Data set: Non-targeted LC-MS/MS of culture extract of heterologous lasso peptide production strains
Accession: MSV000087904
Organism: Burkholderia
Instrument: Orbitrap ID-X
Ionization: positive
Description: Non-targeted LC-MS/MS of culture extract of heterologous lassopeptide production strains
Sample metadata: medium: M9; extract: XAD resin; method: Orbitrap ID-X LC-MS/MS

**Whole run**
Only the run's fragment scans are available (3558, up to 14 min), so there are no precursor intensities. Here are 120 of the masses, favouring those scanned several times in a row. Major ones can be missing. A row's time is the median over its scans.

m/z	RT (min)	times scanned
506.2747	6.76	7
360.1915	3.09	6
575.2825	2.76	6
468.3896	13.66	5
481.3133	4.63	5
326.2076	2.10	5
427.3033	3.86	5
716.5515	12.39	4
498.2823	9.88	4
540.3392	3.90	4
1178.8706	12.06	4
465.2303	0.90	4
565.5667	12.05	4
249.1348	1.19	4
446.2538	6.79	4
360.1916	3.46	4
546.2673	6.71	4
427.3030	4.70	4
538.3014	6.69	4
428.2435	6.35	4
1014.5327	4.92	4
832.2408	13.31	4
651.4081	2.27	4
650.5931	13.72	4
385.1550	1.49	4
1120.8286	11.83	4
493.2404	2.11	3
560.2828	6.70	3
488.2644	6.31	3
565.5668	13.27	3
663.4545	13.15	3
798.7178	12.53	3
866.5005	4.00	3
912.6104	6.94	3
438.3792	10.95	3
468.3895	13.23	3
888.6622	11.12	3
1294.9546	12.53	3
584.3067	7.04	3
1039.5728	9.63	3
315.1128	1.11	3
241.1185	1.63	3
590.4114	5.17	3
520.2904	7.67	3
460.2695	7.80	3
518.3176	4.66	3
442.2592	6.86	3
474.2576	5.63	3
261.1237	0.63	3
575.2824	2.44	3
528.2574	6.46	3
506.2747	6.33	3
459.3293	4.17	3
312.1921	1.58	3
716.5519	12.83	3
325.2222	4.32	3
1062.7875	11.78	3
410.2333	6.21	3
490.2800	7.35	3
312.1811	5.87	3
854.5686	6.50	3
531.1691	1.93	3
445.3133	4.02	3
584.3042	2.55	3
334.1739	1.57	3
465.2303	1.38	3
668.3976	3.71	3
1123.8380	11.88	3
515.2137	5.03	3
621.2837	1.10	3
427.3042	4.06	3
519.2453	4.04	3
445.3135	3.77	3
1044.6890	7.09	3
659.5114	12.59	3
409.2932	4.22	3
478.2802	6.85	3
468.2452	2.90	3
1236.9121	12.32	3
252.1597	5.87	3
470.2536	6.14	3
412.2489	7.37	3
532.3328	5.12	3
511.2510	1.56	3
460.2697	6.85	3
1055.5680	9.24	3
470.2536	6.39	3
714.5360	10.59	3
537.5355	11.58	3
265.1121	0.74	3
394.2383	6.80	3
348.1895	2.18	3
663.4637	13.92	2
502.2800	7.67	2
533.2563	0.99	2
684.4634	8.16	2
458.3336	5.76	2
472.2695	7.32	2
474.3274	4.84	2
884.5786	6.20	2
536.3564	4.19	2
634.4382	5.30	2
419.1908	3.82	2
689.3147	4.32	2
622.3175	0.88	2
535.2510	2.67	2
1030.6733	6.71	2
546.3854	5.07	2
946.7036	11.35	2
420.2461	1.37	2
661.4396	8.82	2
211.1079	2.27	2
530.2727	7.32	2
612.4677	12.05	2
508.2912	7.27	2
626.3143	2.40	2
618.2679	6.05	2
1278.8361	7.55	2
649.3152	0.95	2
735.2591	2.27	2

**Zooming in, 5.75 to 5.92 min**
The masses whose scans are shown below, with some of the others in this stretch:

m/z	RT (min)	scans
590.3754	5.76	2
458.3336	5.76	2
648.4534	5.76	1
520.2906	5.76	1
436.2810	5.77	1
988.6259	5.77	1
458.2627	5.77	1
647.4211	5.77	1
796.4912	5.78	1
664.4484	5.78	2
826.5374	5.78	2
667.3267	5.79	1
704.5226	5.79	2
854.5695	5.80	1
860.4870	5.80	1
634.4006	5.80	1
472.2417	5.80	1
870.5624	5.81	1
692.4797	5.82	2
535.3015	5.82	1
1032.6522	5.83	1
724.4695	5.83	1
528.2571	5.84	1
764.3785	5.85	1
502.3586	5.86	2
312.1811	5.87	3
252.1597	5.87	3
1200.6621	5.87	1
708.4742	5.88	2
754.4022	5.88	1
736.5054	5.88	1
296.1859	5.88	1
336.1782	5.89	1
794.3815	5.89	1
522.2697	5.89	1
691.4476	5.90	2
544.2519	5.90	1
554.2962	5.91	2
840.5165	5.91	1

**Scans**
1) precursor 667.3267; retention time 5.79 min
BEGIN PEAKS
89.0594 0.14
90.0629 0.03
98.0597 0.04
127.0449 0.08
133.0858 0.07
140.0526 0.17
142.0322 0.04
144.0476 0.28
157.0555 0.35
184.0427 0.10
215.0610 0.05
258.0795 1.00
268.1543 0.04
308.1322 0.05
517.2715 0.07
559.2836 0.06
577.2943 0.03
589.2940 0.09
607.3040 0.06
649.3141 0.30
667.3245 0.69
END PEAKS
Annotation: Neutral losses: H2O to 649.3141. Low-mass fragments fit 89.0594 C4H9O2+. No confident formula. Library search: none.

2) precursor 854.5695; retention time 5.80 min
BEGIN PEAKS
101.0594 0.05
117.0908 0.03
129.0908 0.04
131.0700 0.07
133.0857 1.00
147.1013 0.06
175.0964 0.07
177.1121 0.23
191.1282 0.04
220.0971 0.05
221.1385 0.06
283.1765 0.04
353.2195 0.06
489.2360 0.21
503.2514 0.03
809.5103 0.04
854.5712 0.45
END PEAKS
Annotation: Ion formula probably C39H84NO18+.
Fragment ions: m/z 101.0594 C5H9O2+ | m/z 129.0908 C7H13O2+ | m/z 131.0700 C6H11O3+ | m/z 147.1013 C7H15O3+ | m/z 175.0964 C8H15O4+ | m/z 177.1121 C8H17O4+ | m/z 191.1282 C9H19O4+ | m/z 220.0971 C12H14NO3+ | m/z 221.1385 C10H21O5+ | m/z 809.5103 C37H77O18+ (C2H7N lost) | m/z 854.5712 C39H84NO18+ (precursor)

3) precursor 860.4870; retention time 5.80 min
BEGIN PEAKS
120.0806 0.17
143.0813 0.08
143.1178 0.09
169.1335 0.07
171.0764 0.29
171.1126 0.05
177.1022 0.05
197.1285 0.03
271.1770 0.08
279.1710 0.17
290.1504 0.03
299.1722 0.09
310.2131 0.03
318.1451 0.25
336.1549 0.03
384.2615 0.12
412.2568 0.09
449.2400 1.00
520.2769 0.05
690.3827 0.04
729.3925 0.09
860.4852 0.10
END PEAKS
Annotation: Low-mass fragments fit 171.1126 C8H15N2O2+, 171.0764 C7H11N2O3+, 169.1335 C9H17N2O+, 143.1178 C7H15N2O+, 143.0813 C6H11N2O2+, 120.0806 C8H10N+. Possible markers: 120.0806 (phenylalanine immonium). No confident formula. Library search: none.

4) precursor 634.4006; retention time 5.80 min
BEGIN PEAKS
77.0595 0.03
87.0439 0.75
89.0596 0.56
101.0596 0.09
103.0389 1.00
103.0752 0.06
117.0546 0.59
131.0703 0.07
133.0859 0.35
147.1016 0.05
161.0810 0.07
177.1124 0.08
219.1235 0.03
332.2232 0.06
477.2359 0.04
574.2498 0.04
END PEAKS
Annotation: Ion C28H60NO14+, likely [M+NH4]+ of C28H56O14; structure open. Class: Carboxylic acids and derivatives.
Candidates for C28H56O14 [M+NH4]+, with the chance of each: CC(C)(C)OC(=O)COCCOCCOCCOCCOCCOCCOCCOCCOCCOCCOCCO, p=0.34 | COC(=O)COCCOCCOCCOCCOCCOCCOCCOCCOCCOCCOCCOC(C)C, p=0.12 | CCOCCOCCOCCOCCOCCOCCOCCOCCOCCOCCOCCOCCC(=O)OC, p=0.05 | not listed, p=0.49
Fragment ions: m/z 87.0439 C4H7O2+ | m/z 89.0596 C4H9O2+ | m/z 101.0596 C5H9O2+ | m/z 103.0389 C4H7O3+ | m/z 103.0752 C5H11O2+ | m/z 117.0546 C5H9O3+ | m/z 131.0703 C6H11O3+ | m/z 147.1016 C7H15O3+ | m/z 161.0810 C7H13O4+ | m/z 177.1124 C8H17O4+

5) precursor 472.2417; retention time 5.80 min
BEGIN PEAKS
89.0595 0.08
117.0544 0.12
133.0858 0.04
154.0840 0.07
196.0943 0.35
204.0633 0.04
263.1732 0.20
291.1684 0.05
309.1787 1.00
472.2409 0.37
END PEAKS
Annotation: Ion C23H35N3NaO6+, likely [M+Na]+ of C23H35N3O6; structure open.
Fragment ions: m/z 117.0544 C5H9O3+ | m/z 154.0840 C6H13NNaO2+ | m/z 196.0943 C8H15NNaO3+ | m/z 263.1732 C13H24N2NaO2+ | m/z 291.1684 C14H24N2NaO3+ (C9H11NO3 lost) | m/z 309.1787 C14H26N2NaO4+ (C9H9NO2 lost) | m/z 472.2409 C23H35N3NaO6+ (precursor)

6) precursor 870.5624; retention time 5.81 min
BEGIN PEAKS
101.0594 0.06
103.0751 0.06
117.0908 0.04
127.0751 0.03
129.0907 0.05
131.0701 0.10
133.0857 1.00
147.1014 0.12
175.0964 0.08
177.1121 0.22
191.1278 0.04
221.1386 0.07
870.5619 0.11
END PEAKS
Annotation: Low-mass fragments fit 147.1014 C7H15O3+, 131.0701 C6H11O3+, 103.0751 C5H11O2+, 101.0594 C5H9O2+. No confident formula. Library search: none.

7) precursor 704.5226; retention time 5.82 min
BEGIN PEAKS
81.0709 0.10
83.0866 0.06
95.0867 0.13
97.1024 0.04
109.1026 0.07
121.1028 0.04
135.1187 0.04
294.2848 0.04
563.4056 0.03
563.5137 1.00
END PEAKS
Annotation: Ion formula C38H75NO8P+; adduct and structure open.

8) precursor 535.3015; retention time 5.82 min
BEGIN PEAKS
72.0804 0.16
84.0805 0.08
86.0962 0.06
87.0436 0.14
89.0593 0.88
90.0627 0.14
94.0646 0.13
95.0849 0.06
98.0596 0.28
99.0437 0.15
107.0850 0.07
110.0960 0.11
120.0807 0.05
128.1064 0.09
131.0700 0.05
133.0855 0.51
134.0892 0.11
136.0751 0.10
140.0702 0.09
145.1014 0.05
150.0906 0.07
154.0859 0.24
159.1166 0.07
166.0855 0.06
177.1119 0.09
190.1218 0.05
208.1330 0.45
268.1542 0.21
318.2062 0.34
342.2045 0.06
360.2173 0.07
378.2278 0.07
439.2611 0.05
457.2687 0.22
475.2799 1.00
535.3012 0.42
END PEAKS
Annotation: Tentatively CC(=O)OC(C)C=CC(=O)NC1CC(C)C(CC=C(C)C=CC2OC(CC(N)=O)CC3(CO3)C2O)OC1C or a related isomer (C28H42N2O8, [M+H]+).
Candidates for C28H42N2O8 [M+H]+, with the chance of each: CC(=O)OC(C)C=CC(=O)NC1CC(C)C(CC=C(C)C=CC2OC(CC(N)=O)CC3(CO3)C2O)OC1C, p=0.16 | CC(=O)OC(C)C=CC(=O)NC1CC(C)C(CC=C(C)C=CC2CC3(CO3)CC(CC(=O)NO)O2)OC1C, p=0.05 | not listed, p=0.79
Fragment ions: m/z 72.0804 C4H10N+ | m/z 84.0805 C5H10N+ | m/z 86.0962 C5H12N+ | m/z 87.0436 C4H7O2+ | m/z 94.0646 C6H8N+ | m/z 95.0849 C7H11+ | m/z 98.0596 C5H8NO+ | m/z 99.0437 C5H7O2+ | m/z 107.0850 C8H11+ | m/z 110.0960 C7H12N+ | m/z 120.0807 C8H10N+ | m/z 128.1064 C7H14NO+ | m/z 131.0700 C6H11O3+ | m/z 136.0751 C8H10NO+ | m/z 140.0702 C7H10NO2+ | m/z 145.1014 C11H13+ | m/z 150.0906 C9H12NO+ | m/z 154.0859 C8H12NO2+ | m/z 159.1166 C12H15+ | m/z 166.0855 C9H12NO2+ | m/z 190.1218 C12H16NO+ | m/z 208.1330 C12H18NO2+ | m/z 268.1542 C14H22NO4+ | m/z 318.2062 C19H28NO3+ | m/z 360.2173 C21H30NO4+ (C7H13NO4 lost) | m/z 378.2278 C21H32NO5+ (C7H11NO3 lost) | m/z 457.2687 C26H37N2O5+ (C2H6O3 lost) | m/z 475.2799 C26H39N2O6+ (C2H4O2 lost) | m/z 535.3012 C28H43N2O8+ (precursor)

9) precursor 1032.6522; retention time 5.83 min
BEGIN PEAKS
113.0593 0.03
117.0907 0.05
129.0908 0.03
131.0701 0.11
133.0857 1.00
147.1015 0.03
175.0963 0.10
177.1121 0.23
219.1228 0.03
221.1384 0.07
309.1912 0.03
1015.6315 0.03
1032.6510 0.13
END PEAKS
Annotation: Low-mass fragments fit 131.0701 C6H11O3+. No confident formula. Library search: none.

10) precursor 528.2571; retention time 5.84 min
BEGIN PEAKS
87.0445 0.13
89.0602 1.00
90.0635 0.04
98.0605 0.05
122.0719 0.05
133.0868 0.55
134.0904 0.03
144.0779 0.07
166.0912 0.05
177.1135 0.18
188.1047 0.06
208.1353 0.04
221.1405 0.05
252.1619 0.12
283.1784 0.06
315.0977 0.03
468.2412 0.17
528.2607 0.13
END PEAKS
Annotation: Ion C27H39NNaO8+, likely [M+Na]+ of C27H39NO8; structure open. A better scan would help confirm this.
Candidates for C27H39NO8 [M+Na]+, with the chance of each: CC(=O)OC(C)C=CC(=O)NC1CC(C)C(CC=C(C)C=CC2OC(C)(O)CC3(CO3)C2=O)OC1C (in silico), p=0.11 | CC(=O)OC(C)C=CC(=O)NC1CC(C)C(CC=C(C)C=CC2OC(CC=O)CC3(CO3)O2)OC1C, p=0.04 | not listed, p=0.85
Fragment ions: m/z 87.0445 C4H7O2+ | m/z 98.0605 C5H8NO+ | m/z 144.0779 C8H11NNa+ | m/z 188.1047 C10H15NNaO+ | m/z 528.2607 C27H39NNaO8+ (precursor)

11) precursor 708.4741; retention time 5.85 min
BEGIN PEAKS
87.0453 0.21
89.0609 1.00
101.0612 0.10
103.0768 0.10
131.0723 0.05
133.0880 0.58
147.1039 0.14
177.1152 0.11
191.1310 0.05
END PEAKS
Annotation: Ion formula probably C32H70NO15+. This ion alone may not settle the call.

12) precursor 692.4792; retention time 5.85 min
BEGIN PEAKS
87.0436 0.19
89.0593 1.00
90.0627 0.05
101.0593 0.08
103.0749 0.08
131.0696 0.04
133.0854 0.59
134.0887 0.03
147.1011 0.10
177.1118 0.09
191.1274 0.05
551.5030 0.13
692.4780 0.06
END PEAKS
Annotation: Ion C32H70NO14+, likely [M+NH4]+ of C32H66O14; structure open. Class: Organooxygen compounds. A better scan would help confirm this.
Fragment ions: m/z 87.0436 C4H7O2+ | m/z 89.0593 C4H9O2+ | m/z 101.0593 C5H9O2+ | m/z 103.0749 C5H11O2+ | m/z 147.1011 C7H15O3+ | m/z 177.1118 C8H17O4+ | m/z 191.1274 C9H19O4+ | m/z 692.4780 C32H70NO14+ (precursor)

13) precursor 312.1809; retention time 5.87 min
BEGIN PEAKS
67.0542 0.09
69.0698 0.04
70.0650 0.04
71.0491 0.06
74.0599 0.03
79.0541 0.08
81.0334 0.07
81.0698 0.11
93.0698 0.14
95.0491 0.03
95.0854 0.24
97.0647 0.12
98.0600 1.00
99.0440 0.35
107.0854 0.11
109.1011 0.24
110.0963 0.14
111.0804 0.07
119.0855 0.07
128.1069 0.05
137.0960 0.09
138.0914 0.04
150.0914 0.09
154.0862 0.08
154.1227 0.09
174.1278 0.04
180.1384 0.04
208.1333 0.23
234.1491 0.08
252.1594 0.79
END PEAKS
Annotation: Ion formula C16H26NO5+; adduct and structure open.
Fragment ions: m/z 67.0542 C5H7+ | m/z 69.0698 C5H9+ | m/z 70.0650 C4H8N+ | m/z 71.0491 C4H7O+ | m/z 79.0541 C6H7+ | m/z 81.0334 C5H5O+ | m/z 81.0698 C6H9+ | m/z 93.0698 C7H9+ | m/z 95.0854 C7H11+ | m/z 97.0647 C6H9O+ | m/z 98.0600 C5H8NO+ | m/z 99.0440 C5H7O2+ | m/z 107.0854 C8H11+ | m/z 109.1011 C8H13+ | m/z 110.0963 C7H12N+ | m/z 111.0804 C7H11O+ | m/z 119.0855 C9H11+ (C7H15NO5 lost) | m/z 128.1069 C7H14NO+ (C9H12O4 lost) | m/z 137.0960 C9H13O+ (C7H13NO4 lost) | m/z 150.0914 C9H12NO+ (C7H14O4 lost) | m/z 154.0862 C8H12NO2+ (C8H14O3 lost) | m/z 154.1227 C9H16NO+ (C7H10O4 lost) | m/z 174.1278 C12H16N+ (C4H10O5 lost) | m/z 180.1384 C11H18NO+ (C5H8O4 lost) | m/z 208.1333 C12H18NO2+ (C4H8O3 lost) | m/z 234.1491 C14H20NO2+ (C2H6O3 lost) | m/z 252.1594 C14H22NO3+ (C2H4O2 lost)

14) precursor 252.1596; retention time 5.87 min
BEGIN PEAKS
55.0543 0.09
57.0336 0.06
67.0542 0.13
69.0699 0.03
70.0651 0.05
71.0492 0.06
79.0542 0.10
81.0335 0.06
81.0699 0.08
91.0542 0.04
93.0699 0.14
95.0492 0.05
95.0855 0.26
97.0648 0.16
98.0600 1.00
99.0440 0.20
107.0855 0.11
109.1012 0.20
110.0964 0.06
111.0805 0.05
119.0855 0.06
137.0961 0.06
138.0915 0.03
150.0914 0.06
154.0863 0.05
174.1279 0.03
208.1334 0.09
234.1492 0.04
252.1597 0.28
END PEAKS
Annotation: Ion formula C14H22NO3+; adduct and structure open.
Fragment ions: m/z 55.0543 C4H7+ (C10H15NO3 lost) | m/z 57.0336 C3H5O+ (C11H17NO2 lost) | m/z 67.0542 C5H7+ (C9H15NO3 lost) | m/z 70.0651 C4H8N+ (C10H14O3 lost) | m/z 71.0492 C4H7O+ (C10H15NO2 lost) | m/z 79.0542 C6H7+ (C8H15NO3 lost) | m/z 81.0335 C5H5O+ (C9H17NO2 lost) | m/z 81.0699 C6H9+ (C8H13NO3 lost) | m/z 91.0542 C7H7+ (C7H15NO3 lost) | m/z 93.0699 C7H9+ (C7H13NO3 lost) | m/z 95.0492 C6H7O+ (C8H15NO2 lost) | m/z 95.0855 C7H11+ (C7H11NO3 lost) | m/z 97.0648 C6H9O+ (C8H13NO2 lost) | m/z 98.0600 C5H8NO+ (C9H14O2 lost) | m/z 99.0440 C5H7O2+ (C9H15NO lost) | m/z 107.0855 C8H11+ (C6H11NO3 lost) | m/z 109.1012 C8H13+ (C6H9NO3 lost) | m/z 110.0964 C7H12N+ (C7H10O3 lost) | m/z 111.0805 C7H11O+ (C7H11NO2 lost) | m/z 119.0855 C9H11+ (C5H11NO3 lost) | m/z 137.0961 C9H13O+ (C5H9NO2 lost) | m/z 150.0914 C9H12NO+ (C5H10O2 lost) | m/z 154.0863 C8H12NO2+ (C6H10O lost) | m/z 208.1334 C12H18NO2+ (C2H4O lost) | m/z 252.1597 C14H22NO3+ (precursor)

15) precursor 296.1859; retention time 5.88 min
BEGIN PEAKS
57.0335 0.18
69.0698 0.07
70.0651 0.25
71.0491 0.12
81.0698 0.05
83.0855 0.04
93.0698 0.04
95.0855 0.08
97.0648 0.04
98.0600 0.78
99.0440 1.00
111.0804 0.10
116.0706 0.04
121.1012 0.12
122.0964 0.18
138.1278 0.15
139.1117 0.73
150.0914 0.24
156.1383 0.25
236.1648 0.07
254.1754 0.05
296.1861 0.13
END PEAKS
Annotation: Ion formula probably C16H26NO4+.
Fragment ions: m/z 57.0335 C3H5O+ | m/z 69.0698 C5H9+ | m/z 70.0651 C4H8N+ | m/z 71.0491 C4H7O+ | m/z 81.0698 C6H9+ | m/z 83.0855 C6H11+ | m/z 93.0698 C7H9+ | m/z 95.0855 C7H11+ | m/z 97.0648 C6H9O+ (C10H17NO3 lost) | m/z 98.0600 C5H8NO+ (C11H18O3 lost) | m/z 99.0440 C5H7O2+ (C11H19NO2 lost) | m/z 111.0804 C7H11O+ (C9H15NO3 lost) | m/z 121.1012 C9H13+ (C7H13NO4 lost) | m/z 122.0964 C8H12N+ (C8H14O4 lost) | m/z 138.1278 C9H16N+ (C7H10O4 lost) | m/z 139.1117 C9H15O+ (C7H11NO3 lost) | m/z 150.0914 C9H12NO+ (C7H14O3 lost) | m/z 156.1383 C9H18NO+ (C7H8O3 lost) | m/z 236.1648 C14H22NO2+ (C2H4O2 lost) | m/z 254.1754 C14H24NO3+ (C2H2O lost) | m/z 296.1861 C16H26NO4+ (precursor)

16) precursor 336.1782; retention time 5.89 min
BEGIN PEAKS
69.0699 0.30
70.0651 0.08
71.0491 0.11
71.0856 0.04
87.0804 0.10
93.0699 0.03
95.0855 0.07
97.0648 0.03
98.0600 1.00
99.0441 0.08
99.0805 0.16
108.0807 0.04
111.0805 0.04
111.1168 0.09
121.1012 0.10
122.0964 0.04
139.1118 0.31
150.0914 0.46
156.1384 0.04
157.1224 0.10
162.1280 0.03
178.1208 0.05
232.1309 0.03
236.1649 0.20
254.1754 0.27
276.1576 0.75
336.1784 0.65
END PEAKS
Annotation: Neutral losses: C2H4O2 to 276.1576. Low-mass fragments fit 157.1224 C9H17O2+, 150.0914 C9H12NO+, 139.1118 C9H15O+, 121.1012 C9H13+, 111.1168 C8H15+, 99.0805 C6H11O+, 99.0441 C5H7O2+, 98.0600 C5H8NO+, 95.0855 C7H11+, 87.0804 C5H11O+, 71.0491 C4H7O+, 70.0651 C4H8N+, 69.0699 C5H9+. Formula candidates: C16H27NNaO5+ 0.08. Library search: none.

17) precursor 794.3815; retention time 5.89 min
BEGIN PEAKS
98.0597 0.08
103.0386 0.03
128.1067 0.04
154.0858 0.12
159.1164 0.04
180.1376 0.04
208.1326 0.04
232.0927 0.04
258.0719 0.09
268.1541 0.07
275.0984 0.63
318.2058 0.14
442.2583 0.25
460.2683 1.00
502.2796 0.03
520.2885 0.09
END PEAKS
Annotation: Low-mass fragments fit 154.0858 C8H12NO2+, 98.0597 C5H8NO+. No confident formula. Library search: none.

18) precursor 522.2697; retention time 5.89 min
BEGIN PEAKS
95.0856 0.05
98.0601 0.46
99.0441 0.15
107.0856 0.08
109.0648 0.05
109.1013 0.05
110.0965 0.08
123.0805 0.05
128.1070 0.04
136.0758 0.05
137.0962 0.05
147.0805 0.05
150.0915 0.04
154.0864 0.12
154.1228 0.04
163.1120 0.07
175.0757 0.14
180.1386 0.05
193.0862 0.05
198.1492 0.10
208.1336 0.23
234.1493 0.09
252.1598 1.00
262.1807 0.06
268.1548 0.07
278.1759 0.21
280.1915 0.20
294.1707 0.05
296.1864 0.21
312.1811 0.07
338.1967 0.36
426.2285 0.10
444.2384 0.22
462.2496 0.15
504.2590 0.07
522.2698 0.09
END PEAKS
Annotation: Ion formula C27H40NO9+; adduct and structure open. Class: Fatty Acyls.
Fragment ions: m/z 95.0856 C7H11+ | m/z 98.0601 C5H8NO+ | m/z 99.0441 C5H7O2+ | m/z 107.0856 C8H11+ | m/z 109.0648 C7H9O+ | m/z 109.1013 C8H13+ | m/z 110.0965 C7H12N+ | m/z 123.0805 C8H11O+ | m/z 128.1070 C7H14NO+ | m/z 136.0758 C8H10NO+ | m/z 137.0962 C9H13O+ | m/z 147.0805 C10H11O+ | m/z 150.0915 C9H12NO+ | m/z 154.0864 C8H12NO2+ | m/z 154.1228 C9H16NO+ | m/z 163.1120 C11H15O+ | m/z 175.0757 C11H11O2+ | m/z 180.1386 C11H18NO+ | m/z 193.0862 C11H13O3+ | m/z 198.1492 C11H20NO2+ | m/z 208.1336 C12H18NO2+ | m/z 234.1493 C14H20NO2+ | m/z 252.1598 C14H22NO3+ | m/z 262.1807 C16H24NO2+ | m/z 268.1548 C14H22NO4+ | m/z 280.1915 C16H26NO3+ | m/z 294.1707 C16H24NO4+ | m/z 312.1811 C16H26NO5+ | m/z 338.1967 C18H28NO5+ (C9H12O4 lost) | m/z 444.2384 C25H34NO6+ (C2H6O3 lost) | m/z 462.2496 C25H36NO7+ (C2H4O2 lost) | m/z 504.2590 C27H38NO8+ (H2O lost) | m/z 522.2698 C27H40NO9+ (precursor)

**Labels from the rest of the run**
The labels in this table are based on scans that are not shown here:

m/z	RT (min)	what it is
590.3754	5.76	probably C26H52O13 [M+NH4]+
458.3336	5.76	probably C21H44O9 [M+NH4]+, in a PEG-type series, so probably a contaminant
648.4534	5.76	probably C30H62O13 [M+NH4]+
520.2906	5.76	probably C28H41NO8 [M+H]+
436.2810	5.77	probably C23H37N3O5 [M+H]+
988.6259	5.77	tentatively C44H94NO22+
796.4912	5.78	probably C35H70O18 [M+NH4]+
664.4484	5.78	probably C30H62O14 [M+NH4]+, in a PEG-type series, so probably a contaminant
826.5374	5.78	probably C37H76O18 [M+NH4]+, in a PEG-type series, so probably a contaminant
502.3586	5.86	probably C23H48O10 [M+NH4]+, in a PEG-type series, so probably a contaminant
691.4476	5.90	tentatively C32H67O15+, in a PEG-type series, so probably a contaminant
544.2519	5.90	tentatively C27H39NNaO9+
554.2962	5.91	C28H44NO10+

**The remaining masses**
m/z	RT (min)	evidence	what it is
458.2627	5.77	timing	probably [M+Na]+ of the molecule that gives 436.2810 (C23H37N3O5)
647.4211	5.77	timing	probably [M+H]+ of the molecule that gives 664.4484 (C30H62O14), in a PEG-type series, so probably a contaminant
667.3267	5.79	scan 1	unassigned
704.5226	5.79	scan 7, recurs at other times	probably C38H75NO8P+ (perhaps background, or a peak's tail)
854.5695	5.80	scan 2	tentatively C39H84NO18+
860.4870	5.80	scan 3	unassigned
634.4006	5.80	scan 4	probably C28H56O14 [M+NH4]+
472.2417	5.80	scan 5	probably C23H35N3O6 [M+Na]+
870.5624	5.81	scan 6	unassigned
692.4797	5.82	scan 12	probably C32H66O14 [M+NH4]+
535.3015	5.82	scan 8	tentatively CC(=O)OC(C)C=CC(=O)NC1CC(C)C(CC=C(C)C=CC2OC(CC(N)=O)CC3(CO3)C2O)OC1C or an isomer, C28H42N2O8 [M+H]+
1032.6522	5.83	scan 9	unassigned
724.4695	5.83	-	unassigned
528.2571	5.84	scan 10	probably C27H39NO8 [M+Na]+
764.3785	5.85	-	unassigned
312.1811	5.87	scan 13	C16H26NO5+
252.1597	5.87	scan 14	C14H22NO3+
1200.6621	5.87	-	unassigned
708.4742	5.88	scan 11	tentatively C32H70NO15+, in a PEG-type series, so probably a contaminant
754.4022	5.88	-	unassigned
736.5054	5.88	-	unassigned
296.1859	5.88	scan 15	tentatively C16H26NO4+
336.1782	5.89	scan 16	unassigned
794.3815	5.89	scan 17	unassigned
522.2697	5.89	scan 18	C27H40NO9+
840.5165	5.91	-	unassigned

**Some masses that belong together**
- At 5.77 min, 2 masses probably come from one molecule, C23H37N3O5: 436.2810 [M+H]+ and 458.2627 [M+Na]+.
- At 5.78 min, 2 masses probably come from one molecule, C30H62O14, in a PEG-type series, so probably a contaminant: 664.4484 [M+NH4]+ and 647.4211 [M+H]+.